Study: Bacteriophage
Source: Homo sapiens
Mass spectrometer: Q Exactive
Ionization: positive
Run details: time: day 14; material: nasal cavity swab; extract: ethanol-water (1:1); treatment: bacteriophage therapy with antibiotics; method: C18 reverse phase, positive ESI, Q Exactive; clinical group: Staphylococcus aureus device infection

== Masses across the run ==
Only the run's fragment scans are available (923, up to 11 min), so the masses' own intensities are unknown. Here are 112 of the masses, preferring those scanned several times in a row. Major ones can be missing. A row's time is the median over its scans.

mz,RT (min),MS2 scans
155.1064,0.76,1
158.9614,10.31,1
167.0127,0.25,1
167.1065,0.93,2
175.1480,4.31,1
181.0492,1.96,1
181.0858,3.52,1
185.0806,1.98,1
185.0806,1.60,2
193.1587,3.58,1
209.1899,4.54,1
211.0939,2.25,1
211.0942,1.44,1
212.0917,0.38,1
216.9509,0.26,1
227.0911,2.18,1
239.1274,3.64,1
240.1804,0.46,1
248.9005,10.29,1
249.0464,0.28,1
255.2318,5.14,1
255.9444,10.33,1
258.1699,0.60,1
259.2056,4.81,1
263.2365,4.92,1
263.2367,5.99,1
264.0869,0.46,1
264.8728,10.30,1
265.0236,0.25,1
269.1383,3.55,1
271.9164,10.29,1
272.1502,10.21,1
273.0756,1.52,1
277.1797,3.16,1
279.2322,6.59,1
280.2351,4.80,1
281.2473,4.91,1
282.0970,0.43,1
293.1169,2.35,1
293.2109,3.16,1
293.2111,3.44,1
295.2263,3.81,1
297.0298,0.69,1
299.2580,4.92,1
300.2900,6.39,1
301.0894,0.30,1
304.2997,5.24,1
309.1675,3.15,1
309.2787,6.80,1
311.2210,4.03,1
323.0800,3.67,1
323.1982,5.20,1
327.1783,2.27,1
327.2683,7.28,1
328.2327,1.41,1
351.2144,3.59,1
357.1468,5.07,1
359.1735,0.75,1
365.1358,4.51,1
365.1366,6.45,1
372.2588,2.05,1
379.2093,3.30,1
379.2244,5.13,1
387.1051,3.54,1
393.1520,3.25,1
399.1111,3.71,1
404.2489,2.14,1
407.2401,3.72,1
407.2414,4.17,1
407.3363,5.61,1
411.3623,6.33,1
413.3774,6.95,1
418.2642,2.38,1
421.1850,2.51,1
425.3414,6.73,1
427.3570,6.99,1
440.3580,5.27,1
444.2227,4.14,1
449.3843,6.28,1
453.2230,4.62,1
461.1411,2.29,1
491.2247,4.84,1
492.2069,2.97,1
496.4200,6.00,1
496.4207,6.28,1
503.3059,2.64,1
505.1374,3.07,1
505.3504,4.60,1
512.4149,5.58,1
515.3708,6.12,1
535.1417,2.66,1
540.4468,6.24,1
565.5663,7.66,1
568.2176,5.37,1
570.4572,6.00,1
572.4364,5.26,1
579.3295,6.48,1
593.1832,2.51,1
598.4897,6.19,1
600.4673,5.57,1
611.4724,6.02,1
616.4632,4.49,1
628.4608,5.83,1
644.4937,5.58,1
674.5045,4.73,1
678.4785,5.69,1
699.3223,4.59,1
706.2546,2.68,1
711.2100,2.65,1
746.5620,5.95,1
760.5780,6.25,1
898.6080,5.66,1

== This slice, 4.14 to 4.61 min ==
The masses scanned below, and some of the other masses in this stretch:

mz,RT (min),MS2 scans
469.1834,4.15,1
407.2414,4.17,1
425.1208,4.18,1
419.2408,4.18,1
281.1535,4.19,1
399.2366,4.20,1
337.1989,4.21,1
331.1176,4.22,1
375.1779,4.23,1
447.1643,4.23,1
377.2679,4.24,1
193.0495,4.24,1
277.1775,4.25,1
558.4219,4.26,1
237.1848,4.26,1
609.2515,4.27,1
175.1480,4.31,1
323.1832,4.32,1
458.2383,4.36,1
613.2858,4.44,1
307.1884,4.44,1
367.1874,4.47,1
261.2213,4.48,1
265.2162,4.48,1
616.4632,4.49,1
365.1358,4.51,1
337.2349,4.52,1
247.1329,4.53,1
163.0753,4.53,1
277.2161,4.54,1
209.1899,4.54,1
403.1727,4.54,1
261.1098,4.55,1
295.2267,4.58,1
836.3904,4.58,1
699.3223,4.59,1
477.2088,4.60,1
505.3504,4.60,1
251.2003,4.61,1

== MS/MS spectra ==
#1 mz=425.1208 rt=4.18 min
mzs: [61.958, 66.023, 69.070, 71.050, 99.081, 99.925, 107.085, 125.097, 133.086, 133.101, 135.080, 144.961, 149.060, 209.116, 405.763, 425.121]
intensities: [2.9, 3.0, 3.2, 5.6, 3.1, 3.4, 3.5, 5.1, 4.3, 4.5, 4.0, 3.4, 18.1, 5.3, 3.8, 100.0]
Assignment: Ion formula probably C21H22NaO8+. Estimated probability 0.68.
Peaks:
  m/z 425.121 C21H22NaO8+ (precursor)
  m/z 209.116 C12H17O3+
  m/z 149.060 C9H9O2+
  m/z 135.080 C9H11O+
  m/z 133.101 C10H13+
  m/z 133.086 C6H13O3+
  m/z 125.097 C8H13O+
  m/z 107.085 C8H11+
  m/z 99.081 C6H11O+
  m/z 71.050 C4H7O+
  m/z 69.070 C5H9+

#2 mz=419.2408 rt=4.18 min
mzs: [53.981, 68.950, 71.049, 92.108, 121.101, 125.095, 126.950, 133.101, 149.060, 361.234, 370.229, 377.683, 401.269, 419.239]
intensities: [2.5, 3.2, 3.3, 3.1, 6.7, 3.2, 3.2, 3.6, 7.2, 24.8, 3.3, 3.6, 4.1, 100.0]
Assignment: Ion formula probably C22H36NaO6+. Estimated probability 0.73.
Peaks:
  m/z 419.239 C22H36NaO6+ (precursor)
  m/z 361.234 C20H34NaO4+
  m/z 149.060 C9H9O2+
  m/z 133.101 C10H13+
  m/z 125.095 C8H13O+
  m/z 121.101 C9H13+
  m/z 71.049 C4H7O+

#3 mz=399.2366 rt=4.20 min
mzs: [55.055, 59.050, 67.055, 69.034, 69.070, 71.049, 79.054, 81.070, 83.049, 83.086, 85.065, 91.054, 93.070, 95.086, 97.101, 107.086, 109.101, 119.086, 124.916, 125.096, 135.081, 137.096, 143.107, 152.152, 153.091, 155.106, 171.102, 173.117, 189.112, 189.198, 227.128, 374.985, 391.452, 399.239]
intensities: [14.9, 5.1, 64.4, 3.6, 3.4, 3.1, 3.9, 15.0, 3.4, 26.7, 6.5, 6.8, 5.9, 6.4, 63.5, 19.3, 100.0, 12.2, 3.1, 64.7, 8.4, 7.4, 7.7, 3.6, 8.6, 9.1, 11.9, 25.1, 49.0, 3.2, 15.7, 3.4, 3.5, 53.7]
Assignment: Ion C21H35O7+, likely [M+H]+ of C21H34O7; structure open. Estimated probability 0.72.
Peaks:
  m/z 399.239 C21H35O7+ (precursor)
  m/z 227.128 C12H19O4+
  m/z 189.112 C9H17O4+
  m/z 173.117 C9H17O3+
  m/z 171.102 C9H15O3+
  m/z 155.106 C9H15O2+
  m/z 153.091 C9H13O2+
  m/z 143.107 C8H15O2+
  m/z 137.096 C9H13O+
  m/z 135.081 C9H11O+
  m/z 125.096 C8H13O+
  m/z 119.086 C9H11+
  m/z 109.101 C8H13+
  m/z 107.086 C8H11+
  m/z 97.101 C7H13+
  m/z 95.086 C7H11+
  m/z 93.070 C7H9+
  m/z 91.054 C7H7+
  m/z 85.065 C5H9O+
  m/z 83.086 C6H11+
  m/z 81.070 C6H9+
  m/z 67.055 C5H7+
  m/z 59.050 C3H7O+
  m/z 55.055 C4H7+

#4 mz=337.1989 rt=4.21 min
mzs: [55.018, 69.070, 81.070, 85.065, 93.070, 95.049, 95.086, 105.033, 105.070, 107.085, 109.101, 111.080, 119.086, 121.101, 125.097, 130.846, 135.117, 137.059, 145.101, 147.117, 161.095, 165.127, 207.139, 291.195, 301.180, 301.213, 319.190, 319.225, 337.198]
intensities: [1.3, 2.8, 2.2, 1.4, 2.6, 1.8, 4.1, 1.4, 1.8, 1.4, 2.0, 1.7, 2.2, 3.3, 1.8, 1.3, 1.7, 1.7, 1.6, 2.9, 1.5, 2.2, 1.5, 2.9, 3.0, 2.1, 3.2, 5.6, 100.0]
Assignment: Ion formula probably C17H30NaO5+. This scan alone may not settle the call. Estimated probability 0.71.
Peaks:
  m/z 337.198 C17H30NaO5+ (precursor)
  m/z 207.139 C13H19O2+
  m/z 165.127 C11H17O+
  m/z 161.095 C11H13O+
  m/z 147.117 C11H15+
  m/z 145.101 C11H13+
  m/z 137.059 C8H9O2+
  m/z 135.117 C10H15+
  m/z 125.097 C8H13O+
  m/z 121.101 C9H13+
  m/z 119.086 C9H11+
  m/z 111.080 C7H11O+
  m/z 109.101 C8H13+
  m/z 107.085 C8H11+
  m/z 105.070 C8H9+
  m/z 105.033 C7H5O+
  m/z 95.086 C7H11+
  m/z 95.049 C6H7O+
  m/z 93.070 C7H9+
  m/z 85.065 C5H9O+
  m/z 81.070 C6H9+
  m/z 69.070 C5H9+
  m/z 55.018 C3H3O+

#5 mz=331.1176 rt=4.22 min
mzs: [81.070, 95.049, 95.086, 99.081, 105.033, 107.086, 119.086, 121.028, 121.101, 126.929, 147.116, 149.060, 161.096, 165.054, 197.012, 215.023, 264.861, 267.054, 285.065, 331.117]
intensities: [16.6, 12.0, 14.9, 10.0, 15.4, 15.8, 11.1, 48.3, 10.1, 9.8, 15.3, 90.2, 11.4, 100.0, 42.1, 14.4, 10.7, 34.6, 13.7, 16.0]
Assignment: Ion formula probably C18H19O6+. Estimated probability 0.82.
Peaks:
  m/z 331.117 C18H19O6+ (precursor)
  m/z 165.054 C9H9O3+
  m/z 161.096 C11H13O+
  m/z 149.060 C9H9O2+
  m/z 147.116 C11H15+
  m/z 121.101 C9H13+
  m/z 121.028 C7H5O2+
  m/z 119.086 C9H11+
  m/z 107.086 C8H11+
  m/z 105.033 C7H5O+
  m/z 99.081 C6H11O+
  m/z 95.086 C7H11+
  m/z 95.049 C6H7O+
  m/z 81.070 C6H9+
Candidates for C18H18O6 [M+H]+, with the chance of each:
  O=C(OCCOCCOC(=O)c1ccc(O)cc1)c1ccccc1 (in silico) (0.09)
  O=C(OCCOCCOC(=O)c1ccccc1O)c1ccccc1 (in silico) (0.08)
  not listed (0.83)

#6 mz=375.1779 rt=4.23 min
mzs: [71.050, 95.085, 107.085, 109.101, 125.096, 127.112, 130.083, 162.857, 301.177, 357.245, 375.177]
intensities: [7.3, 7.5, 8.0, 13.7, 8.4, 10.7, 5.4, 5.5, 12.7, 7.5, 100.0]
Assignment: Ion formula probably C19H28NaO6+. Estimated probability 0.77.
Peaks:
  m/z 375.177 C19H28NaO6+ (precursor)
  m/z 301.177 C17H26NaO3+
  m/z 127.112 C8H15O+
  m/z 125.096 C8H13O+
  m/z 109.101 C8H13+
  m/z 107.085 C8H11+
  m/z 95.085 C7H11+
  m/z 71.050 C4H7O+

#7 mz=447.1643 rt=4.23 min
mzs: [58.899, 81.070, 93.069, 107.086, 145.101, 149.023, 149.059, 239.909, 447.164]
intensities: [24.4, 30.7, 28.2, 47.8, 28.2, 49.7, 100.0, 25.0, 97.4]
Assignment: Ion formula probably C23H27O9+. Estimated probability 0.87. Likely class: Benzene and substituted derivatives. This scan alone may not settle the call.
Peaks:
  m/z 447.164 C23H27O9+ (precursor)
  m/z 149.059 C9H9O2+
  m/z 149.023 C8H5O3+
  m/z 145.101 C11H13+
  m/z 107.086 C8H11+
  m/z 93.069 C7H9+
  m/z 81.070 C6H9+
Candidates for C23H26O9 [M+H]+, with the chance of each:
  O=C(OCCOCCOCCOCCOC(=O)c1ccccc1C(=O)O)c1ccccc1 (in silico) (0.10)
  O=C(OCCOCCOC(=O)c1ccccc1C(=O)OCCOCCO)c1ccccc1 (in silico) (0.05)
  not listed (0.85)

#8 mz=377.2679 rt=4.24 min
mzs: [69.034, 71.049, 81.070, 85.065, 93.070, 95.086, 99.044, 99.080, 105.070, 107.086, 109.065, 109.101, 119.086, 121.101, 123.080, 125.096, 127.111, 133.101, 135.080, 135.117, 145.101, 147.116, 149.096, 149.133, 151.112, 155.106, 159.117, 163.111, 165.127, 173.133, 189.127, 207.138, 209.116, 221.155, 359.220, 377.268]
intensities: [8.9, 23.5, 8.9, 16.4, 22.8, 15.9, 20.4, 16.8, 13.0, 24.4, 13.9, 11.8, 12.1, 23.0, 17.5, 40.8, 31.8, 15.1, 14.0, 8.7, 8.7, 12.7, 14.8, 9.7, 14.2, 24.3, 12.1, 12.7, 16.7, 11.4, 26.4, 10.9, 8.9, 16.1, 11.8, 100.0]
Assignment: Ion formula probably C23H37O4+. Another ion of the same compound would help confirm this. Estimated probability 0.53.
Peaks:
  m/z 377.268 C23H37O4+ (precursor)
  m/z 209.116 C12H17O3+
  m/z 207.138 C13H19O2+
  m/z 189.127 C13H17O+
  m/z 173.133 C13H17+
  m/z 165.127 C11H17O+
  m/z 163.111 C11H15O+
  m/z 159.117 C12H15+
  m/z 155.106 C9H15O2+
  m/z 151.112 C10H15O+
  m/z 149.133 C11H17+
  m/z 149.096 C10H13O+
  m/z 147.116 C11H15+
  m/z 145.101 C11H13+
  m/z 135.117 C10H15+
  m/z 135.080 C9H11O+
  m/z 133.101 C10H13+
  m/z 127.111 C8H15O+
  m/z 125.096 C8H13O+
  m/z 123.080 C8H11O+
  m/z 121.101 C9H13+
  m/z 119.086 C9H11+
  m/z 109.101 C8H13+
  m/z 109.065 C7H9O+
  m/z 107.086 C8H11+
  m/z 105.070 C8H9+
  m/z 99.080 C6H11O+
  m/z 99.044 C5H7O2+
  m/z 95.086 C7H11+
  m/z 93.070 C7H9+
  m/z 85.065 C5H9O+
  m/z 81.070 C6H9+
  m/z 71.049 C4H7O+
  m/z 69.034 C4H5O+

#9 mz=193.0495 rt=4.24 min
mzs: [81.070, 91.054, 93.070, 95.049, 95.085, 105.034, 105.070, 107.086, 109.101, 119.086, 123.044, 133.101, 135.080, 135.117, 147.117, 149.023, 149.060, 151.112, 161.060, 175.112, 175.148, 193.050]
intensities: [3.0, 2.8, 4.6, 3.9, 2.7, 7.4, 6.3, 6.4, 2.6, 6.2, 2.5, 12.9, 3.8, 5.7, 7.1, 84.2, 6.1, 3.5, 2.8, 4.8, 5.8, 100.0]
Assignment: The ion is C10H9O4+. This scan alone may not settle the call. Estimated probability 0.96.
Peaks:
  m/z 193.050 C10H9O4+ (precursor)
  m/z 149.060 C9H9O2+
  m/z 149.023 C8H5O3+
  m/z 105.070 C8H9+
  m/z 105.034 C7H5O+
  m/z 95.049 C6H7O+
  m/z 93.070 C7H9+
Candidates, with the chance of each:
  4-[(2-hydroxyethoxy)carbonyl]benzoic acid, O=C(O)c1ccc(C(=O)OCCO)cc1 as [M+H-H2O]+ (0.12)
  3,6-dioxabicyclo[6.2.2]dodeca-1(10),8,11-triene-2,7-dione, O=C1OCCOC(=O)c2ccc1cc2 as [M+H]+ (0.06)
  not listed (0.82)

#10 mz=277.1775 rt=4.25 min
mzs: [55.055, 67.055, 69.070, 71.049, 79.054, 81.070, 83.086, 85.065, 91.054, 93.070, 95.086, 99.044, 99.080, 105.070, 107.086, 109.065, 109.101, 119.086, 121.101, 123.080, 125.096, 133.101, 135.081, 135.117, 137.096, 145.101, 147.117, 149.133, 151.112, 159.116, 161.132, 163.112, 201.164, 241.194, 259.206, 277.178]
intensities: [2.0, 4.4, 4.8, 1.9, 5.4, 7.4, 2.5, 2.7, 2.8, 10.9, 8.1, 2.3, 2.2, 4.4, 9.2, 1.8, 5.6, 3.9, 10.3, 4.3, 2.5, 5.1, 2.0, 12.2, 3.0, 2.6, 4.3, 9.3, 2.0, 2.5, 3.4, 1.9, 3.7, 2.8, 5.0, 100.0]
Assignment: Ion formula probably C15H26NaO3+. Estimated probability 0.74.
Peaks:
  m/z 277.178 C15H26NaO3+ (precursor)
  m/z 201.164 C15H21+
  m/z 163.112 C11H15O+
  m/z 161.132 C12H17+
  m/z 159.116 C12H15+
  m/z 151.112 C10H15O+
  m/z 149.133 C11H17+
  m/z 147.117 C11H15+
  m/z 145.101 C11H13+
  m/z 137.096 C9H13O+
  m/z 135.117 C10H15+
  m/z 135.081 C9H11O+
  m/z 133.101 C10H13+
  m/z 125.096 C8H13O+
  m/z 123.080 C8H11O+
  m/z 121.101 C9H13+
  m/z 119.086 C9H11+
  m/z 109.101 C8H13+
  m/z 109.065 C7H9O+
  m/z 107.086 C8H11+
  m/z 105.070 C8H9+
  m/z 99.080 C6H11O+
  m/z 99.044 C5H7O2+
  m/z 95.086 C7H11+
  m/z 93.070 C7H9+
  m/z 91.054 C7H7+
  m/z 85.065 C5H9O+
  m/z 83.086 C6H11+
  m/z 81.070 C6H9+
  m/z 79.054 C6H7+
  m/z 71.049 C4H7O+
  m/z 69.070 C5H9+
  m/z 67.055 C5H7+
  m/z 55.055 C4H7+

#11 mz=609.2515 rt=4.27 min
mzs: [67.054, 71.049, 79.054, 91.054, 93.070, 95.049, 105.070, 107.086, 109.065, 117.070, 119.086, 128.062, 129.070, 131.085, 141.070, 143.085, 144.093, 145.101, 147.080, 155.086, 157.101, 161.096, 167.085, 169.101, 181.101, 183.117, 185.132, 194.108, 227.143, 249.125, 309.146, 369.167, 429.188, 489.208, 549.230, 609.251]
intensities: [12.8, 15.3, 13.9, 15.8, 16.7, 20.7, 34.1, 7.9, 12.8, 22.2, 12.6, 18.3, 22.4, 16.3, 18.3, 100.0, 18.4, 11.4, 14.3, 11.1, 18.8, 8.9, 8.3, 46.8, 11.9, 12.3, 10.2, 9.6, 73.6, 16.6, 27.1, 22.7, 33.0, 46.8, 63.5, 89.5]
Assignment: Ion C28H42NaO13+, likely [M+Na]+ of C28H42O13; structure open. Estimated probability 0.85.
Peaks:
  m/z 609.251 C28H42NaO13+ (precursor)
  m/z 549.230 C26H38NaO11+
  m/z 429.188 C22H30NaO7+
  m/z 369.167 C20H26NaO5+
  m/z 309.146 C18H22NaO3+
  m/z 249.125 C16H18NaO+
  m/z 227.143 C16H19O+
  m/z 185.132 C14H17+
  m/z 183.117 C14H15+
  m/z 181.101 C14H13+
  m/z 169.101 C13H13+
  m/z 167.085 C13H11+
  m/z 161.096 C11H13O+
  m/z 157.101 C12H13+
  m/z 155.086 C12H11+
  m/z 147.080 C10H11O+
  m/z 145.101 C11H13+
  m/z 144.093 C11H12+•
  m/z 143.085 C11H11+
  m/z 141.070 C11H9+
  m/z 131.085 C10H11+
  m/z 129.070 C10H9+
  m/z 128.062 C10H8+•
  m/z 119.086 C9H11+
  m/z 117.070 C9H9+
  m/z 109.065 C7H9O+
  m/z 107.086 C8H11+
  m/z 105.070 C8H9+
  m/z 95.049 C6H7O+
  m/z 93.070 C7H9+
  m/z 91.054 C7H7+
  m/z 79.054 C6H7+
  m/z 71.049 C4H7O+
  m/z 67.054 C5H7+

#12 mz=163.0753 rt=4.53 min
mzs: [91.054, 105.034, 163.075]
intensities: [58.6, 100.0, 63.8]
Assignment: The ion is C10H11O2+. Estimated probability 1.00.
Peaks:
  m/z 163.075 C10H11O2+ (precursor)
  m/z 105.034 C7H5O+
  m/z 91.054 C7H7+

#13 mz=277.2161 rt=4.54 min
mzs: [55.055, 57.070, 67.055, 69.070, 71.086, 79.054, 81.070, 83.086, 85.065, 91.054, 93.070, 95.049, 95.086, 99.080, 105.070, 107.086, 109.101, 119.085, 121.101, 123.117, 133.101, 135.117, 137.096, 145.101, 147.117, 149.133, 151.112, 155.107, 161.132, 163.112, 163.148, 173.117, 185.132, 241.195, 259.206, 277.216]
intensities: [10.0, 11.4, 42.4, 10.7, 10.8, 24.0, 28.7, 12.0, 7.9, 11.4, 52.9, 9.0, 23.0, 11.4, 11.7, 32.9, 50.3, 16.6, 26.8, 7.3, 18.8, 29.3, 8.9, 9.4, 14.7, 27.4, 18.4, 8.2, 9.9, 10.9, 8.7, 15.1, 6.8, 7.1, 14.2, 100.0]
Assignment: The ion is C18H29O2+. Estimated probability 1.00. Likely class: Fatty Acyls.
Peaks:
  m/z 277.216 C18H29O2+ (precursor)
  m/z 259.206 C18H27O+
  m/z 241.195 C18H25+
  m/z 163.148 C12H19+
  m/z 163.112 C11H15O+
  m/z 161.132 C12H17+
  m/z 155.107 C9H15O2+
  m/z 151.112 C10H15O+
  m/z 149.133 C11H17+
  m/z 147.117 C11H15+
  m/z 145.101 C11H13+
  m/z 137.096 C9H13O+
  m/z 135.117 C10H15+
  m/z 133.101 C10H13+
  m/z 123.117 C9H15+
  m/z 121.101 C9H13+
  m/z 119.085 C9H11+
  m/z 109.101 C8H13+
  m/z 107.086 C8H11+
  m/z 105.070 C8H9+
  m/z 99.080 C6H11O+
  m/z 95.086 C7H11+
  m/z 95.049 C6H7O+
  m/z 93.070 C7H9+
  m/z 91.054 C7H7+
  m/z 85.065 C5H9O+
  m/z 83.086 C6H11+
  m/z 81.070 C6H9+
  m/z 79.054 C6H7+
  m/z 71.086 C5H11+
  m/z 69.070 C5H9+
  m/z 67.055 C5H7+
  m/z 57.070 C4H9+
  m/z 55.055 C4H7+

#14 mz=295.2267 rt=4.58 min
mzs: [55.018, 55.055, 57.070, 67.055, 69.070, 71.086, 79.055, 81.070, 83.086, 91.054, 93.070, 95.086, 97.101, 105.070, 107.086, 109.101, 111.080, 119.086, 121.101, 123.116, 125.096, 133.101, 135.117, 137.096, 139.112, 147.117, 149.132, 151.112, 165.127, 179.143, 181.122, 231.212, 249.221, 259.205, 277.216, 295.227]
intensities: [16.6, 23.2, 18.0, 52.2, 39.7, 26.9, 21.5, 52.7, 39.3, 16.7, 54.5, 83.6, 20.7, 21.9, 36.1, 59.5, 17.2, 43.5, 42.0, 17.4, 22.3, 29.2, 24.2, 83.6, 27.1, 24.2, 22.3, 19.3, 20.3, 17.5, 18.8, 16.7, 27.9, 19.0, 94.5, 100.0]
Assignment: The ion is C18H31O3+. Estimated probability 1.00.
Peaks:
  m/z 295.227 C18H31O3+ (precursor)
  m/z 277.216 C18H29O2+
  m/z 259.205 C18H27O+
  m/z 249.221 C17H29O+
  m/z 181.122 C11H17O2+
  m/z 179.143 C12H19O+
  m/z 165.127 C11H17O+
  m/z 151.112 C10H15O+
  m/z 149.132 C11H17+
  m/z 147.117 C11H15+
  m/z 139.112 C9H15O+
  m/z 137.096 C9H13O+
  m/z 135.117 C10H15+
  m/z 133.101 C10H13+
  m/z 125.096 C8H13O+
  m/z 123.116 C9H15+
  m/z 121.101 C9H13+
  m/z 119.086 C9H11+
  m/z 111.080 C7H11O+
  m/z 109.101 C8H13+
  m/z 107.086 C8H11+
  m/z 105.070 C8H9+
  m/z 97.101 C7H13+
  m/z 95.086 C7H11+
  m/z 93.070 C7H9+
  m/z 91.054 C7H7+
  m/z 83.086 C6H11+
  m/z 81.070 C6H9+
  m/z 79.055 C6H7+
  m/z 71.086 C5H11+
  m/z 69.070 C5H9+
  m/z 67.055 C5H7+
  m/z 57.070 C4H9+
  m/z 55.055 C4H7+
  m/z 55.018 C3H3O+

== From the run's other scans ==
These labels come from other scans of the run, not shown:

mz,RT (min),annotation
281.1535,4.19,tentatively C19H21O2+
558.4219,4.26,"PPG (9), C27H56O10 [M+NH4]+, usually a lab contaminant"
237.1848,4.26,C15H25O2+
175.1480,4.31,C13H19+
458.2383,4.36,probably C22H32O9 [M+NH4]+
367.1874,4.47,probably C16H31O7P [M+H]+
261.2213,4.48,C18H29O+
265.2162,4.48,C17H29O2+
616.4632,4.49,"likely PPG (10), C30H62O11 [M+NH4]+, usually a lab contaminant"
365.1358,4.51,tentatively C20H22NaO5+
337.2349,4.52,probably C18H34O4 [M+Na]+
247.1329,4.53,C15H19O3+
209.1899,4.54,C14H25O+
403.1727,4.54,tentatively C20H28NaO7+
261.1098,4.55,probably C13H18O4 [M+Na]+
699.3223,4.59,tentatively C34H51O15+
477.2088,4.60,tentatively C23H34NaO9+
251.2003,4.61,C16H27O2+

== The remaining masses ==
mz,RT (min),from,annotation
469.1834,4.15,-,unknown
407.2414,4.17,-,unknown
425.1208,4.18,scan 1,tentatively C21H22NaO8+
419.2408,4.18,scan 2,tentatively C22H36NaO6+
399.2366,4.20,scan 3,probably C21H34O7 [M+H]+
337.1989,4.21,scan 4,tentatively C17H30NaO5+
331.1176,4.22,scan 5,tentatively C18H19O6+
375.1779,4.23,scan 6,tentatively C19H28NaO6+
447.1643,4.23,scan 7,tentatively C23H27O9+
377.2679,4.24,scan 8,tentatively C23H37O4+
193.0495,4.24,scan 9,probably C10H9O4+
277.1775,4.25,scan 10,tentatively C15H26NaO3+
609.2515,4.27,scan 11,probably C28H42O13 [M+Na]+
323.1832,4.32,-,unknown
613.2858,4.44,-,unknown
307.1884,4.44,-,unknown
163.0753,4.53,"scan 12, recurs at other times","C10H11O2+ (perhaps background, or a peak's tail)"
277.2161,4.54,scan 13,C18H29O2+
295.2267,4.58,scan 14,C18H31O3+
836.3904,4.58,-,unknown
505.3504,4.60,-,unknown